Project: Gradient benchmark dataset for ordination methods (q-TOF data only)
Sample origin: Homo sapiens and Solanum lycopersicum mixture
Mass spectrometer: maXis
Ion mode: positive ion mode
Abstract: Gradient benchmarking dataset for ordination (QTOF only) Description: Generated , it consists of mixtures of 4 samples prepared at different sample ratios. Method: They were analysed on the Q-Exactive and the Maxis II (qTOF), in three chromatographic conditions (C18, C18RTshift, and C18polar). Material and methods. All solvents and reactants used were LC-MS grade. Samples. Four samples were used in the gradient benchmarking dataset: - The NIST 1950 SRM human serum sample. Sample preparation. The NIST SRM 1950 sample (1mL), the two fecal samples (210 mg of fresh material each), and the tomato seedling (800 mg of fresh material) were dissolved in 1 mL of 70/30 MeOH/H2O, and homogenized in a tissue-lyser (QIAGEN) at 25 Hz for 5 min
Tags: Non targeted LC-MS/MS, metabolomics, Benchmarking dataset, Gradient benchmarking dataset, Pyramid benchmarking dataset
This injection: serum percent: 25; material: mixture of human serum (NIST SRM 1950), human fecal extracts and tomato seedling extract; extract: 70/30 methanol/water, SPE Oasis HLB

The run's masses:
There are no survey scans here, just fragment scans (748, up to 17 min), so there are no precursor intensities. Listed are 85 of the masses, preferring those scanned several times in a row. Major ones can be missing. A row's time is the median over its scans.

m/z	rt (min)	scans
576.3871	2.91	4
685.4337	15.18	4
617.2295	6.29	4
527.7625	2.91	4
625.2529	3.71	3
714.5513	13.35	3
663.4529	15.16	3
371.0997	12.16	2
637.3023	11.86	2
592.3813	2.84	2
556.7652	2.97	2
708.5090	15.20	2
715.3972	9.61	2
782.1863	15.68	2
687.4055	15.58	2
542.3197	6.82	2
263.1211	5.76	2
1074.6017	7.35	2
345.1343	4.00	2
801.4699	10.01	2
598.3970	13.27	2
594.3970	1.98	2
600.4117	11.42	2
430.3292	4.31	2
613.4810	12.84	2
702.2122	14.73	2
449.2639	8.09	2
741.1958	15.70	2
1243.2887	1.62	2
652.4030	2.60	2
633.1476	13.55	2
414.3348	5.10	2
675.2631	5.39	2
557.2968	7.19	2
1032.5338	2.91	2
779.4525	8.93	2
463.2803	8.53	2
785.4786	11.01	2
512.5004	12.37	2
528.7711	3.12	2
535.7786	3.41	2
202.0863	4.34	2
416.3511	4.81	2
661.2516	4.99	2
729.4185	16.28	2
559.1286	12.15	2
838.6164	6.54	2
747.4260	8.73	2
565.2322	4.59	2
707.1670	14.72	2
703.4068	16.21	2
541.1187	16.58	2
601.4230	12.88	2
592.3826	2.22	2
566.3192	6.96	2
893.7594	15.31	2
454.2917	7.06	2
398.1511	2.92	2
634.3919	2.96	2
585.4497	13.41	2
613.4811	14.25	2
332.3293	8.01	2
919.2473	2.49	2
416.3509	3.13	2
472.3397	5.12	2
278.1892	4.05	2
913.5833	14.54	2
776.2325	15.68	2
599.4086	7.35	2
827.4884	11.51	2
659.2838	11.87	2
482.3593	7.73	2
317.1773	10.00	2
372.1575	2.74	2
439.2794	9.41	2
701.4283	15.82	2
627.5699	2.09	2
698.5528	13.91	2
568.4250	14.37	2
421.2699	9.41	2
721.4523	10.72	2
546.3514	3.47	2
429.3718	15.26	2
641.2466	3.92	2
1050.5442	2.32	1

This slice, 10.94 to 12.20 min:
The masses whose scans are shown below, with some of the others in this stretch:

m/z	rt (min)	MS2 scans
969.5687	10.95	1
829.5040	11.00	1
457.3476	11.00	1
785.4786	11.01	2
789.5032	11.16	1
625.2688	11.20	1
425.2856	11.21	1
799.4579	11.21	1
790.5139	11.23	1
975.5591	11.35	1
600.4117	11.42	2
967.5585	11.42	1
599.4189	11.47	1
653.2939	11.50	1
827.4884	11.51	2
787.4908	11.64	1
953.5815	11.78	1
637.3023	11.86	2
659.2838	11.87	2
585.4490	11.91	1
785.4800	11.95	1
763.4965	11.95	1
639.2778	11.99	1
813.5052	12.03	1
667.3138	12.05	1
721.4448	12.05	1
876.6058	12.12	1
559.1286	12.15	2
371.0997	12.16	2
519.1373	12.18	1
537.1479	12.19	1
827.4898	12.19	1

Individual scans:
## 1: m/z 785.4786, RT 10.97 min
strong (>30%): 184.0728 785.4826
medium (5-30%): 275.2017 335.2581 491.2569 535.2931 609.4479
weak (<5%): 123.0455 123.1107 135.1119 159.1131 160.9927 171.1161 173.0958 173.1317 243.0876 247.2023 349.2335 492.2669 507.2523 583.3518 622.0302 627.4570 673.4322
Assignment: Losses from the precursor: C6H8O6 to 609.4479. By mass alone: 173.1317 C13H17+, 171.1161 C13H15+.

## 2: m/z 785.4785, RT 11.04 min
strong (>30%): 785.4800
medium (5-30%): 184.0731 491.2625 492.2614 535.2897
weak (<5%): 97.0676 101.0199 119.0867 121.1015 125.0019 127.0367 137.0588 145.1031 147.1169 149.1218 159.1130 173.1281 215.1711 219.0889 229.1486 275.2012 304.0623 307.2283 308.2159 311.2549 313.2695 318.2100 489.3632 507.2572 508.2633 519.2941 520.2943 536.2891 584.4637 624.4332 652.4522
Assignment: By mass alone: 147.1169 C11H15+, 121.1015 C9H13+.

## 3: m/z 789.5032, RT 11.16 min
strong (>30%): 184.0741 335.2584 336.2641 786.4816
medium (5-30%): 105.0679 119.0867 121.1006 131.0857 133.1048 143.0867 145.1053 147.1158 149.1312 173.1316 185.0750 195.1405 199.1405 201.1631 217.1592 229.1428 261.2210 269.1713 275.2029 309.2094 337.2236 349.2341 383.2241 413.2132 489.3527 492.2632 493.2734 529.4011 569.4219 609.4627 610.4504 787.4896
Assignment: By mass alone: 173.1316 C13H17+, 149.1312 C11H17+, 147.1158 C11H15+, 131.0857 C10H11+, 121.1006 C9H13+.

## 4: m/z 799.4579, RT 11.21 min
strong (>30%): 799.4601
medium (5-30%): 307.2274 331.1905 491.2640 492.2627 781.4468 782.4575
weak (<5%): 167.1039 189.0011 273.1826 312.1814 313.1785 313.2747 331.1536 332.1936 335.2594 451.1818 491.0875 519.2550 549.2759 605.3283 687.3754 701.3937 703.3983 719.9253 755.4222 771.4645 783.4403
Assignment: Likely formula C43H68O12 ([M+Na]+, ion C43H68NaO12+). This scan alone may not settle the call. Estimated probability 0.86.
Annotated peaks:
  799.4601 C43H68NaO12+ (precursor)
  782.4575 C43H67NaO11+•
  781.4468 C43H66NaO11+ loss of H2O
  771.4645 C42H68NaO11+ loss of CO
  703.3983 C37H60NaO11+ loss of C6H8O
  687.3754 C38H55O11+
  491.2640 C27H39O8+
  451.1818 C19H31O12+
  331.1905 C20H27O4+
  331.1536 C19H23O5+
  313.2747 C19H37O3+
  307.2274 C19H31O3+
  273.1826 C16H26NaO2+
  189.0011 C4H6NaO7+
  167.1039 C8H16NaO2+

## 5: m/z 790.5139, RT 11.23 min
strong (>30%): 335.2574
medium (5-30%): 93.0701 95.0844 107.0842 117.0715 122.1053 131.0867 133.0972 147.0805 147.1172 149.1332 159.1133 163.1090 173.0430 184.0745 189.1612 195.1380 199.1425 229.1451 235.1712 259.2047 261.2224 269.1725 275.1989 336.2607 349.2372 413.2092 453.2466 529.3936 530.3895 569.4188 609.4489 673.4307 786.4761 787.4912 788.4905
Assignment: By mass alone: 147.1172 C11H15+, 95.0844 C7H11+, 93.0701 C7H9+.

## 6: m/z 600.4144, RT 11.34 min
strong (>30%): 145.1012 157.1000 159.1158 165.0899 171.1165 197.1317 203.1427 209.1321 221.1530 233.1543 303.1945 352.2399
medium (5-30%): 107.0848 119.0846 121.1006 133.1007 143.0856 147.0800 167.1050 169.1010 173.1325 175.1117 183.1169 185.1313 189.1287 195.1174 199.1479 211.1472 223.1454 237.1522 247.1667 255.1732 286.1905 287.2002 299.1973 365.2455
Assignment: By mass alone: 173.1325 C13H17+, 171.1165 C13H15+, 169.1010 C13H13+, 159.1158 C12H15+, 157.1000 C12H13+, 145.1012 C11H13+, 143.0856 C11H11+, 133.1007 C10H13+, 121.1006 C9H13+, 119.0846 C9H11+, 107.0848 C8H11+.

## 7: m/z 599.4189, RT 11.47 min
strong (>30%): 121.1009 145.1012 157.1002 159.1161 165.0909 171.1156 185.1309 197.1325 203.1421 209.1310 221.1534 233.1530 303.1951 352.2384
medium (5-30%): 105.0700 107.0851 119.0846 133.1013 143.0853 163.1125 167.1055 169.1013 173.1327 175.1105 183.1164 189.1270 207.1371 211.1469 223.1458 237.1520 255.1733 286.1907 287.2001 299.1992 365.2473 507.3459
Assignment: By mass alone: 173.1327 C13H17+, 171.1156 C13H15+, 169.1013 C13H13+, 159.1161 C12H15+, 157.1002 C12H13+, 145.1012 C11H13+, 143.0853 C11H11+, 133.1013 C10H13+, 121.1009 C9H13+, 119.0846 C9H11+, 107.0851 C8H11+, 105.0700 C8H9+. Tentative formulas, best first: C39H55N2O3+, score 0.10.

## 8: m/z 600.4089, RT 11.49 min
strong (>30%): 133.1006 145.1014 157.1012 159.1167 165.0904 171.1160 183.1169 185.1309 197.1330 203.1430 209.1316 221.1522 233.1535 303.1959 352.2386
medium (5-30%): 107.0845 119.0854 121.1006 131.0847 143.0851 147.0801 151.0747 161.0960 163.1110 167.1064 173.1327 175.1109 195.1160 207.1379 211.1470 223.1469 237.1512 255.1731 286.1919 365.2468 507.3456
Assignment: By mass alone: 173.1327 C13H17+, 171.1160 C13H15+, 159.1167 C12H15+, 157.1012 C12H13+, 145.1014 C11H13+, 143.0851 C11H11+, 133.1006 C10H13+, 131.0847 C10H11+, 121.1006 C9H13+, 119.0854 C9H11+, 107.0845 C8H11+.

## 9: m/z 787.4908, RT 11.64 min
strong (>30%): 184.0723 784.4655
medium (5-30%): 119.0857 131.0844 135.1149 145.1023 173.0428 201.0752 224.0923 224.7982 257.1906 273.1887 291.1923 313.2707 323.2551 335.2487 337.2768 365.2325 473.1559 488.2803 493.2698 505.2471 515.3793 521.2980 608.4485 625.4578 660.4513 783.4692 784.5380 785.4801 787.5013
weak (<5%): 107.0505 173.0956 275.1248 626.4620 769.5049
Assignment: By mass alone: 131.0844 C10H11+, 119.0857 C9H11+.

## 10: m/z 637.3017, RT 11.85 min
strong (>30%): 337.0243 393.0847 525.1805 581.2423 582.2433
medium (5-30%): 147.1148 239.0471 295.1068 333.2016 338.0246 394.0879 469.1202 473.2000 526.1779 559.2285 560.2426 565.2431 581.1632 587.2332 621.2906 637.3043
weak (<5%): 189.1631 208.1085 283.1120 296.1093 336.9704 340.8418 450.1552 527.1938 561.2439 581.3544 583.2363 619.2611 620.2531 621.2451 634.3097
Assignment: Tentative composition C33H51O8P2+. Estimated probability 0.58.
Structure candidates for C33H50O8P2 [M+H]+, most likely first:
  CC(C)(C)c1ccc(OP2(=O)OCC3(CO2)COP(=O)(Oc2ccc(C(C)(C)C)cc2C(C)(C)C)OC3)c(C(C)(C)C)c1, p=0.47
  something else, p=0.53
Annotated peaks:
  637.3043 C33H51O8P2+ (precursor)
  581.2423 C29H43O8P2+ loss of C4H8
  527.1938 C25H37O8P2+
  525.1805 C25H35O8P2+
  473.2000 C26H35O4P2+
  393.0847 C15H23O8P2+
  338.0246 C18H12O3P2+•
  295.1068 C8H25O7P2+
  239.0471 C11H12O4P+

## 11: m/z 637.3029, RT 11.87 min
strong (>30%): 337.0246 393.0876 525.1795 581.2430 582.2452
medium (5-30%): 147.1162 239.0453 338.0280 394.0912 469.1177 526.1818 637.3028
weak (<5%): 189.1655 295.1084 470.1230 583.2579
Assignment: Tentative composition C33H51O8P2+. Estimated probability 0.58.
Structure candidates for C33H50O8P2 [M+H]+, most likely first:
  CC(C)(C)c1ccc(OP2(=O)OCC3(CO2)COP(=O)(Oc2ccc(C(C)(C)C)cc2C(C)(C)C)OC3)c(C(C)(C)C)c1, p=0.47
  something else, p=0.53
Annotated peaks:
  637.3028 C33H51O8P2+ (precursor)
  581.2430 C29H43O8P2+ loss of C4H8
  525.1795 C25H35O8P2+
  469.1177 C21H27O8P2+
  393.0876 C15H23O8P2+
  239.0453 C11H12O4P+
  147.1162 C11H15+

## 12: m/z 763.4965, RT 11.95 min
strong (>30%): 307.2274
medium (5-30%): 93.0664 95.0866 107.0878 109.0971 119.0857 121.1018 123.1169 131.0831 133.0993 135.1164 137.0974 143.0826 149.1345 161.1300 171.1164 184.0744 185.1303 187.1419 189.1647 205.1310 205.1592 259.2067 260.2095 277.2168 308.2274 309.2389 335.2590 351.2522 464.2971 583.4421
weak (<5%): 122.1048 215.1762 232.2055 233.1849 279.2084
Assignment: Tentative composition C43H71O11+. This scan alone may not settle the call. Estimated probability 0.75.
Annotated peaks:
  583.4421 C30H63O10+
  351.2522 C21H35O4+
  335.2590 C21H35O3+
  307.2274 C19H31O3+
  277.2168 C18H29O2+
  205.1592 C14H21O+
  171.1164 C13H15+
  135.1164 C10H15+
  123.1169 C9H15+
  121.1018 C9H13+
  119.0857 C9H11+

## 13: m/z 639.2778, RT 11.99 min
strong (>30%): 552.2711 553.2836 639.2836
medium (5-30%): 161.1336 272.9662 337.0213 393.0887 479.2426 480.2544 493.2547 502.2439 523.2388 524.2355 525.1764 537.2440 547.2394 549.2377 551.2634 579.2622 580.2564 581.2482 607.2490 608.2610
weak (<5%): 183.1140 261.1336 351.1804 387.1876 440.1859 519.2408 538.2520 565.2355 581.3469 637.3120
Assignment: Tentative composition C36H39N4O7+.

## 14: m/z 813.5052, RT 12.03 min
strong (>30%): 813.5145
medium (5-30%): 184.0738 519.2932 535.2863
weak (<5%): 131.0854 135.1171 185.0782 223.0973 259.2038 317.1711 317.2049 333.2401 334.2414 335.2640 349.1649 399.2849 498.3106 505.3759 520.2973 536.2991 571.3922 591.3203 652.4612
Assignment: By mass alone: 135.1171 C10H15+, 131.0854 C10H11+.

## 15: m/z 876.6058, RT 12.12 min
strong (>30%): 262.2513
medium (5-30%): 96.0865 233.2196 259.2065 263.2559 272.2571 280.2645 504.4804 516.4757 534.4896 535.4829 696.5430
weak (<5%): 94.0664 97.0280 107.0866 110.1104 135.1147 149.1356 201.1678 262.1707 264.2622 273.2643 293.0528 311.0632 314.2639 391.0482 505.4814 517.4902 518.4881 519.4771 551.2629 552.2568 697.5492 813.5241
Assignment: Tentatively the lipid Hex2Cer 34:2;O3 (C46H85NO14, [M+H]+). Estimated probability 0.88.
Annotated peaks:
  696.5430 C40H74NO8+
  534.4896 C34H64NO3+
  519.4771 C34H63O3+
  516.4757 C34H62NO2+
  280.2645 C18H34NO+
  272.2571 C16H34NO2+
  262.2513 C18H32N+
  259.2065 C18H27O+
  97.0280 C5H5O2+

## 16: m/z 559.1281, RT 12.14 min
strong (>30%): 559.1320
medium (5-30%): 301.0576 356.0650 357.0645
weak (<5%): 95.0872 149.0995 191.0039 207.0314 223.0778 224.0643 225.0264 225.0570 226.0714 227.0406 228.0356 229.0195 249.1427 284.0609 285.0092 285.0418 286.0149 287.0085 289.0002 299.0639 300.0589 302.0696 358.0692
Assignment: Likely siloxane background ion. This scan alone may not settle the call. Estimated probability 0.93.

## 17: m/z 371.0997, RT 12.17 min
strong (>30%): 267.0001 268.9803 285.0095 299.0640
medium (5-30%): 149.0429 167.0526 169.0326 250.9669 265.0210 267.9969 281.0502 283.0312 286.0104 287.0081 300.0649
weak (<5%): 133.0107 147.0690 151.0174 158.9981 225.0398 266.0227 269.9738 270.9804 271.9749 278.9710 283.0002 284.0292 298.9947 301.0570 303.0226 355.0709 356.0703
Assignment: Likely siloxane background ion. Estimated probability 0.95.

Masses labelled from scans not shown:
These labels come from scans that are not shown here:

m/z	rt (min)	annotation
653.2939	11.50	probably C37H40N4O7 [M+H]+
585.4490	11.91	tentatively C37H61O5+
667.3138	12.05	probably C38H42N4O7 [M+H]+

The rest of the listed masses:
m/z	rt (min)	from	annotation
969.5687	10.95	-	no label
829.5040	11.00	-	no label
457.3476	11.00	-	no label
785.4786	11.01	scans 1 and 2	no label
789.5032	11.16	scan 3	no label
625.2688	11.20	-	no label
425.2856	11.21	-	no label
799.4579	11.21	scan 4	probably C43H68O12 [M+Na]+
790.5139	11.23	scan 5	no label
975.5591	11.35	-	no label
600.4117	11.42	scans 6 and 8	no label
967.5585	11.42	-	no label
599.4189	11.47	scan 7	no label
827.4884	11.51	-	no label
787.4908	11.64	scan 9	no label
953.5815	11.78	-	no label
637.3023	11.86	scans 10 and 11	tentatively C33H51O8P2+
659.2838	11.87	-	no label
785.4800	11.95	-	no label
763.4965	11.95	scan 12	tentatively C43H71O11+
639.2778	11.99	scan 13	tentatively C36H39N4O7+
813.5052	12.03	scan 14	no label
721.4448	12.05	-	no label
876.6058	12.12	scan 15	tentatively Hex2Cer 34:2;O3, C46H85NO14 [M+H]+
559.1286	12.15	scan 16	probably a siloxane background ion
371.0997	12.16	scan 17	probably a siloxane background ion
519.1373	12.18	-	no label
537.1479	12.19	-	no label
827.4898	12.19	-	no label